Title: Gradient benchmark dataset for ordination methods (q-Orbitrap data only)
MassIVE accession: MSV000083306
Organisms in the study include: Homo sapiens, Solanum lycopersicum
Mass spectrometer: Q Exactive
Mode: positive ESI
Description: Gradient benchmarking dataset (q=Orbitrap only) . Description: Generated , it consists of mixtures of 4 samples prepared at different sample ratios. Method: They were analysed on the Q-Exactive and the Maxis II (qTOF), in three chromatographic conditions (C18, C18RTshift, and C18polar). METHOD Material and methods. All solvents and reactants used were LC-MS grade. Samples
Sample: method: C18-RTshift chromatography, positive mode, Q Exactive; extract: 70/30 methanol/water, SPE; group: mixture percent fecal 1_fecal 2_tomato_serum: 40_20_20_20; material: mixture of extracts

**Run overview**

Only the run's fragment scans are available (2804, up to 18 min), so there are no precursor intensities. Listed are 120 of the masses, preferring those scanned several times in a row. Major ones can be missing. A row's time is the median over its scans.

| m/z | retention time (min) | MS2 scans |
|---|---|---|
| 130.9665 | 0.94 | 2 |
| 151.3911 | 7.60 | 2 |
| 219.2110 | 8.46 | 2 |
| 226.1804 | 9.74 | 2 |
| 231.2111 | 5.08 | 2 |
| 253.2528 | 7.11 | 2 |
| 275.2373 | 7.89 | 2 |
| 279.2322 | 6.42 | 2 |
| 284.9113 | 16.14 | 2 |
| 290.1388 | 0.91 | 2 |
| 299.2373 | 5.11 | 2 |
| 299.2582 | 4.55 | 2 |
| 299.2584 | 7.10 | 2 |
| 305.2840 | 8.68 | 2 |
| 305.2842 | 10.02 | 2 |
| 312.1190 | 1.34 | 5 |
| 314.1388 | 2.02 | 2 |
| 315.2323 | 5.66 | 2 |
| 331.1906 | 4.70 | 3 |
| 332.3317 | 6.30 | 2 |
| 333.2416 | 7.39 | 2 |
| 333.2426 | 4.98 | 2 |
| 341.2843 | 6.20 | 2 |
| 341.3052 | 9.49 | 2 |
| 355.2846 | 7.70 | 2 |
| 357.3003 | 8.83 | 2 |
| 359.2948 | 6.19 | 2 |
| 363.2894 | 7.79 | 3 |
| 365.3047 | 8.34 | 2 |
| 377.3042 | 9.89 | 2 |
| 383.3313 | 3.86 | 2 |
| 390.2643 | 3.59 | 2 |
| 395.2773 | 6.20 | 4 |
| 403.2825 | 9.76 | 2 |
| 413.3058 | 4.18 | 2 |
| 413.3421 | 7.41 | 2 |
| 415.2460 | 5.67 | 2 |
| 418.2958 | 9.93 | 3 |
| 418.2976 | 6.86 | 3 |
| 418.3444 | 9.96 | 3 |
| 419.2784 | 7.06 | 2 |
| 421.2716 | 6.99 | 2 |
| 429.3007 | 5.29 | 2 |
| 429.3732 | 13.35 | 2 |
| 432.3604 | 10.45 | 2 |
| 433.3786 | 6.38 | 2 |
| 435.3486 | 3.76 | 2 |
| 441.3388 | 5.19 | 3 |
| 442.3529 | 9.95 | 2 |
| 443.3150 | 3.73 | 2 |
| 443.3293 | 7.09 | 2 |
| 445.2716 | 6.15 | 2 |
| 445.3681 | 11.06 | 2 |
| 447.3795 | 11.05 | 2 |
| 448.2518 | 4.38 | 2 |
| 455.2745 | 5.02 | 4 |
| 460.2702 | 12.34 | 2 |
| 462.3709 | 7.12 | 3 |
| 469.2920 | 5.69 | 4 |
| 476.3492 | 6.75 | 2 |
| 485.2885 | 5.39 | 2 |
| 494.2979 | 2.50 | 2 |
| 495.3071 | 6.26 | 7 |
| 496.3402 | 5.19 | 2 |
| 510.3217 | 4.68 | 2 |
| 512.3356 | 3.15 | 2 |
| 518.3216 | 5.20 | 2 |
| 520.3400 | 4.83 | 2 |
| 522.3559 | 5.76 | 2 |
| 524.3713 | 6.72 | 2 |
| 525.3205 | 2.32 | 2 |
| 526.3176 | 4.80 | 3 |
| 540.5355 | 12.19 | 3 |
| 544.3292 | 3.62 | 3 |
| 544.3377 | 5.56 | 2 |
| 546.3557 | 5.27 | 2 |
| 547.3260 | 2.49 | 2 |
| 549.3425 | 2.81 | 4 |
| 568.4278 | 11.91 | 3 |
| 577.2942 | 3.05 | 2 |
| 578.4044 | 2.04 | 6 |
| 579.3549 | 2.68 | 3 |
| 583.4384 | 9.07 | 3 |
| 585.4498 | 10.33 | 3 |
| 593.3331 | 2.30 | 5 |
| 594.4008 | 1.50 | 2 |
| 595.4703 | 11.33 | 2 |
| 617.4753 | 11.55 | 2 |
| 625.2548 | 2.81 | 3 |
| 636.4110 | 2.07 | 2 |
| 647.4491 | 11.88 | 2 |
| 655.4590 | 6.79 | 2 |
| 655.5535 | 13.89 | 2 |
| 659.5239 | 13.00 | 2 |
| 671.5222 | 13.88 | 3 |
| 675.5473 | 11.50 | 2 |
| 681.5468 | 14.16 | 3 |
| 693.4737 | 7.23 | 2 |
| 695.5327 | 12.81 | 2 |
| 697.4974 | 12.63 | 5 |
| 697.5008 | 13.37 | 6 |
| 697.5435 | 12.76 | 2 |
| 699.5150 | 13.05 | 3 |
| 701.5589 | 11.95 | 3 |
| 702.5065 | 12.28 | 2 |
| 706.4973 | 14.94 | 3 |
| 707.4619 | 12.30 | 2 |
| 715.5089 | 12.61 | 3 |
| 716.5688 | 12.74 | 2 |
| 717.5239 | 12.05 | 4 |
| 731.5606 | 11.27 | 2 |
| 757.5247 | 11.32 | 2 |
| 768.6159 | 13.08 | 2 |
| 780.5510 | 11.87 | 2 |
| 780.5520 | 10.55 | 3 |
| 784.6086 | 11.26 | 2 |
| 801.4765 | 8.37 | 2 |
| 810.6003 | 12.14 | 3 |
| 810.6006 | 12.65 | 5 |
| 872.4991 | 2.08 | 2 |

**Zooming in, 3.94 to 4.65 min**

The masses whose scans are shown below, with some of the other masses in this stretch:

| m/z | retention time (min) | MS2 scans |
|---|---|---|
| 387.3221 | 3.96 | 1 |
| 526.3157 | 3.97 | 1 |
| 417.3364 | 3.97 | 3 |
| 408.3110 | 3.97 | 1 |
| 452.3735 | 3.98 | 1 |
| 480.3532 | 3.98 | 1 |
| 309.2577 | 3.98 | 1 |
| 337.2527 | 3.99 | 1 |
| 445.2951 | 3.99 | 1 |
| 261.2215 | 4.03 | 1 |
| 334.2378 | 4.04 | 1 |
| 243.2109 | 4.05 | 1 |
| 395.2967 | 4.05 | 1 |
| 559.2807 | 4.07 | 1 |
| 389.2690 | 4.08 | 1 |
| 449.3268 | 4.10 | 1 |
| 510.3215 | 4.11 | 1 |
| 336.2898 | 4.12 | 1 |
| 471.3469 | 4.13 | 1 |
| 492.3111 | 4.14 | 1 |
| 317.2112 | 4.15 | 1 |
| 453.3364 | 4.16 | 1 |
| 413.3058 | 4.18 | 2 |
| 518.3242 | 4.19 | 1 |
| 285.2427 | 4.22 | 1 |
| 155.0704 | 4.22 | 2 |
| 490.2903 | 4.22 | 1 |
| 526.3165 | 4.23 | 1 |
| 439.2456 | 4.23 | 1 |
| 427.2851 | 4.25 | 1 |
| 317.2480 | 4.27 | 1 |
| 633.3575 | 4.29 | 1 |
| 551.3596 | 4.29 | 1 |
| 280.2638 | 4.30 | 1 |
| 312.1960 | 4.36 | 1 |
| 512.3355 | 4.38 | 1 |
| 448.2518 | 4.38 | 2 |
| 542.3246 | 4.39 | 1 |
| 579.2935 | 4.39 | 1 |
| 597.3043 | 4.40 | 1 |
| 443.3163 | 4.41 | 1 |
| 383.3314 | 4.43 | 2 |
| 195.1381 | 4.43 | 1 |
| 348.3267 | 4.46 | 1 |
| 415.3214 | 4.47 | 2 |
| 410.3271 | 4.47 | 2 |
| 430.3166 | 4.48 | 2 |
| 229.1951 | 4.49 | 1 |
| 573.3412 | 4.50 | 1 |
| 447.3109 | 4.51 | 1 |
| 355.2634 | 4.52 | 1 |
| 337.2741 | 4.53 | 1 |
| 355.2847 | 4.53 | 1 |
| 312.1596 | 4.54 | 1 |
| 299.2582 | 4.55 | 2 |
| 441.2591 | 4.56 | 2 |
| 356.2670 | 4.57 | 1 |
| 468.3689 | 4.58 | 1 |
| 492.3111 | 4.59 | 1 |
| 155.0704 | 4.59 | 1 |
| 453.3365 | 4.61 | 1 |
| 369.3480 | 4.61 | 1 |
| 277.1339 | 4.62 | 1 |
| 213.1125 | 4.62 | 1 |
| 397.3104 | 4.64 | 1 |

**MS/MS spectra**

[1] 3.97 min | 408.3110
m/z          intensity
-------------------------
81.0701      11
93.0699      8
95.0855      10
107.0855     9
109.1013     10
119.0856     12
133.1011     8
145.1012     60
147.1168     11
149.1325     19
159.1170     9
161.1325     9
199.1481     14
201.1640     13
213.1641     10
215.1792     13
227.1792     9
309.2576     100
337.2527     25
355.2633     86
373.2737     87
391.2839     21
Neutral formula C24H38O4 ([M+NH4]+); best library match 12-Ketolithocholic acid, SMILES CC(CCC(=O)O)C1CCC2C3CCC4CC(O)CCC4(C)C3CC(=O)C12C.
Peaks:
81.0701 C6H9+
93.0699 C7H9+
95.0855 C7H11+
107.0855 C8H11+
109.1013 C8H13+
119.0856 C9H11+
145.1012 C11H13+
147.1168 C11H15+
149.1325 C11H17+
159.1170 C12H15+
161.1325 C12H17+
199.1481 C15H19+
201.1640 C15H21+
213.1641 C16H21+
215.1792 C16H23+
309.2576 C23H33+
337.2527 C24H33O+
355.2633 C24H35O2+ (loss of 2 H2O + NH3)
373.2737 C24H37O3+ (loss of H2O + NH3)
391.2839 C24H39O4+ (loss of NH3)

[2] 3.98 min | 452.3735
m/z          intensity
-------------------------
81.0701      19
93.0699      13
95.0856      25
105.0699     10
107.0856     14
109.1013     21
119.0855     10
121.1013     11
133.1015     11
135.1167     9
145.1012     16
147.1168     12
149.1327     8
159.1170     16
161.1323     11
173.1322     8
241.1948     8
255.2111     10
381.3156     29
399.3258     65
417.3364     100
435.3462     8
The ion is C27H50NO4+. Estimated probability 0.94. Class: Steroids and steroid derivatives.
Peaks:
81.0701 C6H9+
93.0699 C7H9+
95.0856 C7H11+
105.0699 C8H9+
107.0856 C8H11+
109.1013 C8H13+
119.0855 C9H11+
145.1012 C11H13+
147.1168 C11H15+
149.1327 C11H17+
159.1170 C12H15+
161.1323 C12H17+
173.1322 C13H17+
241.1948 C18H25+
381.3156 C27H41O+
399.3258 C27H43O2+ (loss of 2 H2O + NH3)
417.3364 C27H45O3+ (loss of H2O + NH3)
435.3462 C27H47O4+ (loss of NH3)

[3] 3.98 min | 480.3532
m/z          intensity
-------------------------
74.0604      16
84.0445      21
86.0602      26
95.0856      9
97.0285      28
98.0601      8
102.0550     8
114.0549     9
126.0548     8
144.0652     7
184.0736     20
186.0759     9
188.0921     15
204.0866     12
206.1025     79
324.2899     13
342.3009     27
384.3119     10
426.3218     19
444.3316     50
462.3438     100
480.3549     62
The ion is C24H50NO8+. Estimated probability 0.98.
Peaks:
74.0604 C3H8NO+
84.0445 C4H6NO+
86.0602 C4H8NO+
95.0856 C7H11+
97.0285 C5H5O2+
98.0601 C5H8NO+
102.0550 C4H8NO2+
114.0549 C5H8NO2+
126.0548 C6H8NO2+
144.0652 C6H10NO3+
186.0759 C8H12NO4+
188.0921 C8H14NO4+
204.0866 C8H14NO5+
206.1025 C8H16NO5+
342.3009 C20H40NO3+
384.3119 C22H42NO4+
426.3218 C24H44NO5+ (loss of 3 H2O)
444.3316 C24H46NO6+ (loss of 2 H2O)
462.3438 C24H48NO7+ (loss of H2O)
480.3549 precursor

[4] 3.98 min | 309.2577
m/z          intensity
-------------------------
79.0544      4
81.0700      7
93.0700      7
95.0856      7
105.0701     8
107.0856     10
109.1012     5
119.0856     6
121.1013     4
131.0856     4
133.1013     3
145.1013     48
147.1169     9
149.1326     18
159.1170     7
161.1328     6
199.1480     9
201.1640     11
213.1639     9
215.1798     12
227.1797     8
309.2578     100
The ion is C23H33+. This ion alone may not settle the call. Estimated probability 0.96.
Peaks:
79.0544 C6H7+
81.0700 C6H9+
93.0700 C7H9+
95.0856 C7H11+
105.0701 C8H9+
107.0856 C8H11+
109.1012 C8H13+
119.0856 C9H11+
131.0856 C10H11+
145.1013 C11H13+
147.1169 C11H15+
149.1326 C11H17+
159.1170 C12H15+
161.1328 C12H17+
199.1480 C15H19+
201.1640 C15H21+
213.1639 C16H21+ (loss of C7H12)
215.1798 C16H23+ (loss of C7H10)
227.1797 C17H23+ (loss of C6H10)
309.2578 precursor

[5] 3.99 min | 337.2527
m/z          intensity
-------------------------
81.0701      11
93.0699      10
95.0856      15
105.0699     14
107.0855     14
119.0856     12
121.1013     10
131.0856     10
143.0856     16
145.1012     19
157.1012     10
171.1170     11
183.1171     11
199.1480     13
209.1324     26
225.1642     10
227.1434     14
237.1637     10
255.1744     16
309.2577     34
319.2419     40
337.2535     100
The ion is C24H33O+. Estimated probability 0.90.
Peaks:
81.0701 C6H9+
93.0699 C7H9+
95.0856 C7H11+
105.0699 C8H9+
107.0855 C8H11+
119.0856 C9H11+
131.0856 C10H11+
143.0856 C11H11+
145.1012 C11H13+
157.1012 C12H13+
171.1170 C13H15+
183.1171 C14H15+
199.1480 C15H19+
209.1324 C16H17+
225.1642 C17H21+
227.1434 C16H19O+
237.1637 C18H21+
255.1744 C18H23O+ (loss of C6H10)
309.2577 C23H33+ (loss of CO)
319.2419 C24H31+ (loss of H2O)
337.2535 precursor

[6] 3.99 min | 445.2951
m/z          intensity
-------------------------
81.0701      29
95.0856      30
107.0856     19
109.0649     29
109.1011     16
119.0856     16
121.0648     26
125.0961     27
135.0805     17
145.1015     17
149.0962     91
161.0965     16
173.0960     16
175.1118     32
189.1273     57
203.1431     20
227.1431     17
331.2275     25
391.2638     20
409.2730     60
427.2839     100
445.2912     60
C27H40O5, [M+H]+: (2alpha,3beta,5alpha,8xi,14xi,25S)-2,3-Dihydroxyspirost-9(11)-en-12-one or an isomer (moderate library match). CC1CCC2(OC1)OC1CC3C4=C(CC(=O)C3(C)C1C2C)C1(C)CC(O)C(O)CC1CC4.
Peaks:
81.0701 C6H9+
95.0856 C7H11+
107.0856 C8H11+
109.0649 C7H9O+
109.1011 C8H13+
119.0856 C9H11+
121.0648 C8H9O+
135.0805 C9H11O+
145.1015 C11H13+
161.0965 C11H13O+
173.0960 C12H13O+
175.1118 C12H15O+
203.1431 C14H19O+
227.1431 C16H19O+
331.2275 C21H31O3+
391.2638 C27H35O2+ (loss of 3 H2O)
409.2730 C27H37O3+ (loss of 2 H2O)
427.2839 C27H39O4+ (loss of H2O)
445.2912 precursor

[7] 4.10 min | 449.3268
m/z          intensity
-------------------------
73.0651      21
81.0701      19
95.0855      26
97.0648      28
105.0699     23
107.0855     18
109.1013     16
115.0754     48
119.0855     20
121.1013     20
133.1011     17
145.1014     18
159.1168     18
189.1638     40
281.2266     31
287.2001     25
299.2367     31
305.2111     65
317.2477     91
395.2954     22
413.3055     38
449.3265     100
Level 3: related to the [M+H]+ ion of Hecogenin, CC1CCC2(OC1)OC1CC3C4CCC5CC(O)CCC5(C)C4CC(=O)C3(C)C1C2C, with +H2O (+18.0106 Da). That gives C27H45O5+. The formula is firmer than the structure.
Peaks:
73.0651 C4H9O+
81.0701 C6H9+
95.0855 C7H11+
97.0648 C6H9O+
105.0699 C8H9+
107.0855 C8H11+
109.1013 C8H13+
115.0754 C6H11O2+
119.0855 C9H11+
145.1014 C11H13+
159.1168 C12H15+
287.2001 C19H27O2+
299.2367 C21H31O+
305.2111 C19H29O3+
317.2477 C21H33O2+
395.2954 C27H39O2+ (loss of 3 H2O)
413.3055 C27H41O3+ (loss of 2 H2O)
449.3265 precursor

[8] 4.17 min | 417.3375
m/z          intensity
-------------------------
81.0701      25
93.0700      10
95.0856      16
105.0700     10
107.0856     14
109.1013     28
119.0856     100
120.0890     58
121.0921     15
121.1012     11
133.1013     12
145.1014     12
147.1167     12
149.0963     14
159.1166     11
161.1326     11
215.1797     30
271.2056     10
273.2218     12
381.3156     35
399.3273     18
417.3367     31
The ion is C27H45O3+. Estimated probability 0.99. Class: Steroids and steroid derivatives.
Peaks:
81.0701 C6H9+
93.0700 C7H9+
95.0856 C7H11+
105.0700 C8H9+
107.0856 C8H11+
109.1013 C8H13+
119.0856 C9H11+
145.1014 C11H13+
147.1167 C11H15+
149.0963 C10H13O+
159.1166 C12H15+
161.1326 C12H17+
215.1797 C16H23+
271.2056 C19H27O+
273.2218 C19H29O+
381.3156 C27H41O+ (loss of 2 H2O)
417.3367 precursor

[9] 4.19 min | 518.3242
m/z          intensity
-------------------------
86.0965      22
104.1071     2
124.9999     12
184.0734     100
[M+H]+ of LPC 18:3, C26H48NO7P (rule-based lipid annotation).
Peaks:
86.0965 C5H12N+
124.9999 C2H6O4P+
184.0734 C5H15NO4P+

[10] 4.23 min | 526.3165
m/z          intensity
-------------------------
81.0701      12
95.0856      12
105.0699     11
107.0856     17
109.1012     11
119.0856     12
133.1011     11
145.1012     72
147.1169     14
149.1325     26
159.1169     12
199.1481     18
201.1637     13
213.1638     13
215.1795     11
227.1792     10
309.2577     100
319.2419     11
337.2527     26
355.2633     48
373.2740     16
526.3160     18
Precursor ion composition C31H44NO6+; no structure assigned.
Peaks:
81.0701 C6H9+
95.0856 C7H11+
105.0699 C8H9+
107.0856 C8H11+
109.1012 C8H13+
119.0856 C9H11+
145.1012 C11H13+
147.1169 C11H15+
149.1325 C11H17+
159.1169 C12H15+
199.1481 C15H19+
201.1637 C15H21+
213.1638 C16H21+
215.1795 C16H23+
227.1792 C17H23+
309.2577 C23H33+
319.2419 C24H31+
337.2527 C24H33O+
355.2633 C24H35O2+
373.2740 C24H37O3+
526.3160 precursor

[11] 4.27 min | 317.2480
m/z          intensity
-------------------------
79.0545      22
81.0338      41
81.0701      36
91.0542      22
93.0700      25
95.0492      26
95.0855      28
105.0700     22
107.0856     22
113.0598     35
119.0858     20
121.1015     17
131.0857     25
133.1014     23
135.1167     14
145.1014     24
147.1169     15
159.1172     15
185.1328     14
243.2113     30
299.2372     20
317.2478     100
The ion is C21H33O2+. Estimated probability 1.00.
Peaks:
79.0545 C6H7+
81.0338 C5H5O+
81.0701 C6H9+
91.0542 C7H7+
93.0700 C7H9+
95.0492 C6H7O+
95.0855 C7H11+
105.0700 C8H9+
107.0856 C8H11+
113.0598 C6H9O2+
119.0858 C9H11+
131.0857 C10H11+
145.1014 C11H13+
147.1169 C11H15+
159.1172 C12H15+
185.1328 C14H17+
243.2113 C18H27+ (loss of C3H6O2)
299.2372 C21H31O+ (loss of H2O)
317.2478 precursor

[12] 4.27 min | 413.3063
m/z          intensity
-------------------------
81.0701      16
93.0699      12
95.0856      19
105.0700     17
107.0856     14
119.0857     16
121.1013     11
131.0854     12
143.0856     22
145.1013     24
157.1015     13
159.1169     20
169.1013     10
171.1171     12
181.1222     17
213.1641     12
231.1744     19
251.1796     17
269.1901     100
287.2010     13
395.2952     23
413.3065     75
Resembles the [M+H-H2O]+ spectrum of diosgenin (CC1CCC2(OC1)OC1CC3C4CC=C5CC(O)CCC5(C)C4CCC3(C)C1C2C, m/z 397.3101); the precursor differs by +O. Ion formula C27H41O3+. Reads as an extra oxygen (hydroxylated or oxidized form). The scaffold is a hypothesis.
Peaks:
81.0701 C6H9+
93.0699 C7H9+
95.0856 C7H11+
105.0700 C8H9+
107.0856 C8H11+
119.0857 C9H11+
131.0854 C10H11+
143.0856 C11H11+
145.1013 C11H13+
157.1015 C12H13+
159.1169 C12H15+
171.1171 C13H15+
181.1222 C11H17O2+
213.1641 C16H21+
231.1744 C16H23O+
269.1901 C19H25O+
287.2010 C19H27O2+
395.2952 C27H39O2+ (loss of H2O)
413.3065 precursor

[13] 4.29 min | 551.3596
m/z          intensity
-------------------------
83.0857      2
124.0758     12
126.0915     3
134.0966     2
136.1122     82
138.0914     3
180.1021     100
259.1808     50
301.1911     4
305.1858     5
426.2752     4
Low-mass fragments fit 136.1122 C9H14N+, 124.0758 C7H10NO+. Tentative formulas, best first: C32H47N4O4+, score 0.35. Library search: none.

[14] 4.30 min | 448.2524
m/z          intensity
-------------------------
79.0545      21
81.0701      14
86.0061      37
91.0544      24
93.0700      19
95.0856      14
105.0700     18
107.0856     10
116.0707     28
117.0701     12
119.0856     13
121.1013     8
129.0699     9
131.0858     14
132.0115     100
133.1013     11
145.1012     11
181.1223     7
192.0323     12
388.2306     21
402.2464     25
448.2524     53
C25H38NO4S+ fits the precursor's mass; [M+H]+ of C25H37NO4S. Structure not assigned.
Peaks:
79.0545 C6H7+
81.0701 C6H9+
86.0061 C3H4NS+
91.0544 C7H7+
93.0700 C7H9+
95.0856 C7H11+
105.0700 C8H9+
107.0856 C8H11+
116.0707 C5H10NO2+
117.0701 C9H9+
119.0856 C9H11+
129.0699 C10H9+
131.0858 C10H11+
132.0115 C4H6NO2S+
145.1012 C11H13+
181.1223 C11H17O2+
192.0323 C6H10NO4S+
388.2306 C23H34NO2S+ (loss of C2H4O2)
402.2464 C24H36NO2S+ (loss of CH2O2)
448.2524 precursor

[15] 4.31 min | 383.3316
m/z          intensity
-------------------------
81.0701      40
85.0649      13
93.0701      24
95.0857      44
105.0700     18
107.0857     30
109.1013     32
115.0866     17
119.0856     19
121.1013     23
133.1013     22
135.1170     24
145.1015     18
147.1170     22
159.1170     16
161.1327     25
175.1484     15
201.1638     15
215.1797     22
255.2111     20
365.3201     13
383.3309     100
Level 4: C27H43O+.
Peaks:
81.0701 C6H9+
85.0649 C5H9O+
93.0701 C7H9+
95.0857 C7H11+
105.0700 C8H9+
107.0857 C8H11+
109.1013 C8H13+
119.0856 C9H11+
145.1015 C11H13+
147.1170 C11H15+
159.1170 C12H15+
161.1327 C12H17+
175.1484 C13H19+
201.1638 C15H21+
215.1797 C16H23+
255.2111 C19H27+
365.3201 C27H41+ (loss of H2O)
383.3309 precursor

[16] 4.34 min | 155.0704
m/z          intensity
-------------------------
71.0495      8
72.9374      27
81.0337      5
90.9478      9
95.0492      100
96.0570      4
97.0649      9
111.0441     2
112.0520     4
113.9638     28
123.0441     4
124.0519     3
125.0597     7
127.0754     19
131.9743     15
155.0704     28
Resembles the [M+H]+ spectrum of 3,4-Dimethoxy-5-hydroxybenzaldehyde (COc1cc(C=O)cc(O)c1OC, m/z 183.0652); the precursor differs by -CO. Ion C8H11O3+, neutral C8H10O3. Treat the relationship as a lead only.
Peaks:
95.0492 C6H7O+ (loss of C2H4O2)
123.0441 C7H7O2+ (loss of CH4O)
127.0754 C7H11O2+ (loss of CO)
155.0704 precursor

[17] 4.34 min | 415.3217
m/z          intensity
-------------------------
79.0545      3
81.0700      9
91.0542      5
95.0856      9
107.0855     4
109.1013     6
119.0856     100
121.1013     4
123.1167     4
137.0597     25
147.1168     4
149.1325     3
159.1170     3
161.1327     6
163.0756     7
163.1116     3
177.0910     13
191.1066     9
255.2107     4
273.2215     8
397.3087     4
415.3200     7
The ion is C27H43O3+. Estimated probability 0.99. Class: Prenol lipids.
Peaks:
81.0700 C6H9+
91.0542 C7H7+
95.0856 C7H11+
107.0855 C8H11+
109.1013 C8H13+
119.0856 C9H11+
137.0597 C8H9O2+
147.1168 C11H15+
161.1327 C12H17+
163.0756 C10H11O2+
177.0910 C11H13O2+
191.1066 C12H15O2+
255.2107 C19H27+
273.2215 C19H29O+
415.3200 precursor

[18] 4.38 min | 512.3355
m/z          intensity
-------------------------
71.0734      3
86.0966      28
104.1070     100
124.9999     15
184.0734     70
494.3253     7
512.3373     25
Tentatively the lipid LPC 16:0;O (C24H50NO8P, [M+H]+). Estimated probability 0.99.
Peaks:
86.0966 C5H12N+
104.1070 C5H14NO+
124.9999 C2H6O4P+
184.0734 C5H15NO4P+
494.3253 C24H49NO7P+ (loss of H2O)
512.3373 precursor

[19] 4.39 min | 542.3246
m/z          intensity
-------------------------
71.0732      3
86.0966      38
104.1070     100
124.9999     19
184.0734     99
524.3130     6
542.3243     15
[M+H]+ of LPC 20:5, C28H48NO7P (rule-based lipid annotation).
Peaks:
86.0966 C5H12N+
104.1070 C5H14NO+
124.9999 C2H6O4P+
184.0734 C5H15NO4P+
524.3130 C28H47NO6P+ (loss of H2O)
542.3243 precursor

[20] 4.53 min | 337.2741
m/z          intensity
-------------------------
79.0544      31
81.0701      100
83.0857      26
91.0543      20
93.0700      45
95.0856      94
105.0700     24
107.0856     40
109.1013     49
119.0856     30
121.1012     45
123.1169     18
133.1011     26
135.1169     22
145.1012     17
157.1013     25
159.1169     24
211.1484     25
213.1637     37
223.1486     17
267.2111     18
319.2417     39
The ion is C21H37O3+. May be an in-source fragment. Estimated probability 0.97.
Peaks:
79.0544 C6H7+
81.0701 C6H9+
83.0857 C6H11+
91.0543 C7H7+
93.0700 C7H9+
95.0856 C7H11+
105.0700 C8H9+
107.0856 C8H11+
109.1013 C8H13+
119.0856 C9H11+
145.1012 C11H13+
157.1013 C12H13+
159.1169 C12H15+
267.2111 C20H27+

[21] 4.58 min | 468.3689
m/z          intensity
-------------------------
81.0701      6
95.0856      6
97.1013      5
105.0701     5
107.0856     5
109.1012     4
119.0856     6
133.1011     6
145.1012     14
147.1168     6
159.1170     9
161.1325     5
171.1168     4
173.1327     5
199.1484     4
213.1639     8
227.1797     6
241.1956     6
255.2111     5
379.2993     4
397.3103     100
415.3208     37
[M+NH4]+ of trihydroxycholestanoic acid (C27H46O5); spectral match. CC(CCCC(C)C1CCC2C3C(O)CC4CC(O)CCC4(C)C3CC(O)C12C)C(=O)O.
Peaks:
81.0701 C6H9+
95.0856 C7H11+
97.1013 C7H13+
105.0701 C8H9+
107.0856 C8H11+
109.1012 C8H13+
119.0856 C9H11+
145.1012 C11H13+
147.1168 C11H15+
159.1170 C12H15+
161.1325 C12H17+
171.1168 C13H15+
173.1327 C13H17+
199.1484 C15H19+
213.1639 C16H21+
227.1797 C17H23+
241.1956 C18H25+
255.2111 C19H27+
379.2993 C27H39O+
397.3103 C27H41O2+
415.3208 C27H43O3+ (loss of 2 H2O + NH3)

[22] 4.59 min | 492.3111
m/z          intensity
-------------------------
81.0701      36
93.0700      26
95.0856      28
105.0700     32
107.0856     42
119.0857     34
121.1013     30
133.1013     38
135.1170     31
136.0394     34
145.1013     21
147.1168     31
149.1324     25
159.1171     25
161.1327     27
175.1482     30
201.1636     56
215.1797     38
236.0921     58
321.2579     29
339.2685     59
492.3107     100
Best ion formula, uncertain: C31H42NO4+. Estimated probability 0.86.
Peaks:
81.0701 C6H9+
93.0700 C7H9+
95.0856 C7H11+
105.0700 C8H9+
107.0856 C8H11+
119.0857 C9H11+
136.0394 C7H6NO2+
145.1013 C11H13+
147.1168 C11H15+
149.1324 C11H17+
159.1171 C12H15+
161.1327 C12H17+
175.1482 C13H19+
201.1636 C15H21+
215.1797 C16H23+
236.0921 C12H14NO4+
321.2579 C24H33+
339.2685 C24H35O+
492.3107 precursor

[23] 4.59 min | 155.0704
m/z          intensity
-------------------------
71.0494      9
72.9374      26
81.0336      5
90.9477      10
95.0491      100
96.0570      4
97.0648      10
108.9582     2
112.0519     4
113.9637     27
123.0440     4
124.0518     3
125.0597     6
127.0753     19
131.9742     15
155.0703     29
Level 3: related to the [M+H]+ ion of 3,4-Dimethoxy-5-hydroxybenzaldehyde, COc1cc(C=O)cc(O)c1OC, with -CO (-27.9949 Da). That gives C8H10O3 ([M+H]+). The link is tentative.
Peaks:
95.0491 C6H7O+ (loss of C2H4O2)
123.0440 C7H7O2+ (loss of CH4O)
127.0753 C7H11O2+ (loss of CO)
155.0703 precursor

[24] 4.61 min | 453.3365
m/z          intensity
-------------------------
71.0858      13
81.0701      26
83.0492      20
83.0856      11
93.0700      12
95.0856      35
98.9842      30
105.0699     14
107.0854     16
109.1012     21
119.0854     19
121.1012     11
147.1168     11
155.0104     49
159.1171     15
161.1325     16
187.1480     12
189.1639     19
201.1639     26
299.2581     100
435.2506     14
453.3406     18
The ion is C30H45O3+. Estimated probability 0.93.
Peaks:
71.0858 C5H11+
81.0701 C6H9+
83.0492 C5H7O+
83.0856 C6H11+
93.0700 C7H9+
95.0856 C7H11+
105.0699 C8H9+
107.0854 C8H11+
109.1012 C8H13+
119.0854 C9H11+
147.1168 C11H15+
159.1171 C12H15+
161.1325 C12H17+
187.1480 C14H19+
189.1639 C14H21+
201.1639 C15H21+
299.2581 C18H35O3+
453.3406 precursor
Ranked candidates for C30H46O4 [M+H-H2O]+:
enoxolone, CC1(C(=O)O)CCC2(C)CCC3(C)C(=CC(=O)C4C5(C)CCC(O)C(C)(C)C5CCC43C)C2C1, p=0.11
not listed, p=0.89

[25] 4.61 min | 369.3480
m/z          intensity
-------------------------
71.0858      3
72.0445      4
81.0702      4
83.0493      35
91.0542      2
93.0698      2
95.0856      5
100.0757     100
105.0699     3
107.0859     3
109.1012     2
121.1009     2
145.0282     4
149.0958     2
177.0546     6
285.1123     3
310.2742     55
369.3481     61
The ion is C22H45N2O2+. Estimated probability 0.98.
Peaks:
72.0445 C3H6NO+
83.0493 C5H7O+
95.0856 C7H11+
100.0757 C5H10NO+
310.2742 C19H36NO2+ (loss of C3H9N)
369.3481 precursor

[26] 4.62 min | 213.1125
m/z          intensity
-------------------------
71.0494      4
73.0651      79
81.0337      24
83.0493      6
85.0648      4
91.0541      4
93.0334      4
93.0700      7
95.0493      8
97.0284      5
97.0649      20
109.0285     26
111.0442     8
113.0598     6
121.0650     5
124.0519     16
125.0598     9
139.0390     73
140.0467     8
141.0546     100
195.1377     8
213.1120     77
Likely formula C11H16O4 ([M+H]+, ion C11H17O4+). Estimated probability 0.83.
Peaks:
73.0651 C4H9O+
81.0337 C5H5O+
83.0493 C5H7O+
85.0648 C5H9O+
93.0334 C6H5O+
93.0700 C7H9+
95.0493 C6H7O+
97.0284 C5H5O2+
97.0649 C6H9O+
109.0285 C6H5O2+
111.0442 C6H7O2+
113.0598 C6H9O2+
121.0650 C8H9O+ (loss of C3H8O3)
124.0519 C7H8O2+•
125.0598 C7H9O2+ (loss of C4H8O2)
139.0390 C7H7O3+ (loss of C4H10O)
141.0546 C7H9O3+ (loss of C4H8O)
213.1120 precursor

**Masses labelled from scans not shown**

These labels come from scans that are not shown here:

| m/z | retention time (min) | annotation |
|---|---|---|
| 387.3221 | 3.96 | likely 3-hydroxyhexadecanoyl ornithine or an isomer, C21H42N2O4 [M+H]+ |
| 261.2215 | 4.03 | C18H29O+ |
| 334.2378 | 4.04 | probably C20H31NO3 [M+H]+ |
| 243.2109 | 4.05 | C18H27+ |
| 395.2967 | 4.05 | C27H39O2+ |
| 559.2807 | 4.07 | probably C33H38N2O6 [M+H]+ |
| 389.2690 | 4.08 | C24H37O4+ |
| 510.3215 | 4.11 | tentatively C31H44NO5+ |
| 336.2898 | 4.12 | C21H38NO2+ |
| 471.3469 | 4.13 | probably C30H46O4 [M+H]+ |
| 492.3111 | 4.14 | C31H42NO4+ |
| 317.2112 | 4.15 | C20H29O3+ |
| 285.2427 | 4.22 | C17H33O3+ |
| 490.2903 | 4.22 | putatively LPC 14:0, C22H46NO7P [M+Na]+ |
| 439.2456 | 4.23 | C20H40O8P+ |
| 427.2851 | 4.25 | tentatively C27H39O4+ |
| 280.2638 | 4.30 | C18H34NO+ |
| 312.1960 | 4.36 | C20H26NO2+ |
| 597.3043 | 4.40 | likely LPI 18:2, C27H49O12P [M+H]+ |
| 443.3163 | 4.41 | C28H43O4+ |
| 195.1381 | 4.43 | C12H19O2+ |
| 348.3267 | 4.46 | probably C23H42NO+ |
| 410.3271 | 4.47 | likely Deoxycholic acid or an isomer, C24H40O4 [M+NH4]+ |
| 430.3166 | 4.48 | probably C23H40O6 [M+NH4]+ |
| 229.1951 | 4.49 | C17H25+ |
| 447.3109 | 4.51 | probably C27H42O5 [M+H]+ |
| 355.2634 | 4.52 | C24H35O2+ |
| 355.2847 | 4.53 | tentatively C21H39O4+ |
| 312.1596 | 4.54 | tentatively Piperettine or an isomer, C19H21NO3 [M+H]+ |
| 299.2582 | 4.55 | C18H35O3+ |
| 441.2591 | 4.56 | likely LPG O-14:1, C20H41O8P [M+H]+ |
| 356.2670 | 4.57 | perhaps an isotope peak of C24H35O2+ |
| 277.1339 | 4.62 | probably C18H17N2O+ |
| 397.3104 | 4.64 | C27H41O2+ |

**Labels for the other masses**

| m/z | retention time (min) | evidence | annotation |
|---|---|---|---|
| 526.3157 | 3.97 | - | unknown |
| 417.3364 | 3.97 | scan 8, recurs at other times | C27H45O3+ (perhaps background, or a peak's tail) |
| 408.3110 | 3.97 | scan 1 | putatively 12-Ketolithocholic acid, C24H38O4 [M+NH4]+ |
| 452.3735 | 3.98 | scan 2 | C27H50NO4+ |
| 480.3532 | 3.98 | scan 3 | C24H50NO8+ |
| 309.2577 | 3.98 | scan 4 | probably C23H33+ |
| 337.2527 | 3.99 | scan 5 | C24H33O+ |
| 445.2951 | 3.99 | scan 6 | tentatively (2alpha,3beta,5alpha,8xi,14xi,25S)-2,3-Dihydroxyspirost-9(11)-en-12-one or an isomer, C27H40O5 [M+H]+ |
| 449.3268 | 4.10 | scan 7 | C27H45O5+ |
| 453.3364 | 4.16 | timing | probably [M+H-H2O]+ of the molecule that gives 471.3469 (C30H46O4) |
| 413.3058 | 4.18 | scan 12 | C27H41O3+ |
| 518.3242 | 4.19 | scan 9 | LPC 18:3, C26H48NO7P [M+H]+ |
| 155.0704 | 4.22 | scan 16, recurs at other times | probably C8H10O3 [M+H]+ (perhaps background, or a peak's tail) |
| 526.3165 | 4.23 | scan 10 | C31H44NO6+ |
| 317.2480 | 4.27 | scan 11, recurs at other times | C21H33O2+ (perhaps background, or a peak's tail) |
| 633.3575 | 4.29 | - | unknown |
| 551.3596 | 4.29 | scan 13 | unknown |
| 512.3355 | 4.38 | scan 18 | tentatively LPC 16:0;O, C24H50NO8P [M+H]+ |
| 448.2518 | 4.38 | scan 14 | probably C25H37NO4S [M+H]+ |
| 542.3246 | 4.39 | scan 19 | LPC 20:5, C28H48NO7P [M+H]+ |
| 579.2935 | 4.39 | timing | probably [M+H-H2O]+ of the molecule that gives 597.3043 (likely LPI 18:2) |
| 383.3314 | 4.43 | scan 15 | C27H43O+ |
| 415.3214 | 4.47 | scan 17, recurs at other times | C27H43O3+ (perhaps background, or a peak's tail) |
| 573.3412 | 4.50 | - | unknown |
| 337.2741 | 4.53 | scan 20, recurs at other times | C21H37O3+ (perhaps background, or a peak's tail) |
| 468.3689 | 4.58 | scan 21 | putatively trihydroxycholestanoic acid, C27H46O5 [M+NH4]+ |
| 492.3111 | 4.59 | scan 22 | tentatively C31H42NO4+ |
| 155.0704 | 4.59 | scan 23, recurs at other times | probably C8H10O3 [M+H]+ (perhaps background, or a peak's tail) |
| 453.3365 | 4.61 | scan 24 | C30H45O3+ |
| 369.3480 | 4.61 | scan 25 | C22H45N2O2+ |
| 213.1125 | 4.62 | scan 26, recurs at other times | probably C11H16O4 [M+H]+ (perhaps background, or a peak's tail) |

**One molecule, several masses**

- At 4.13 min, 2 masses probably come from one molecule, C30H46O4: 471.3469 [M+H]+ and 453.3364 [M+H-H2O]+.
- At 4.40 min, 2 masses probably come from one molecule, likely LPI 18:2 (C27H49O12P): 597.3043 [M+H]+ and 579.2935 [M+H-H2O]+.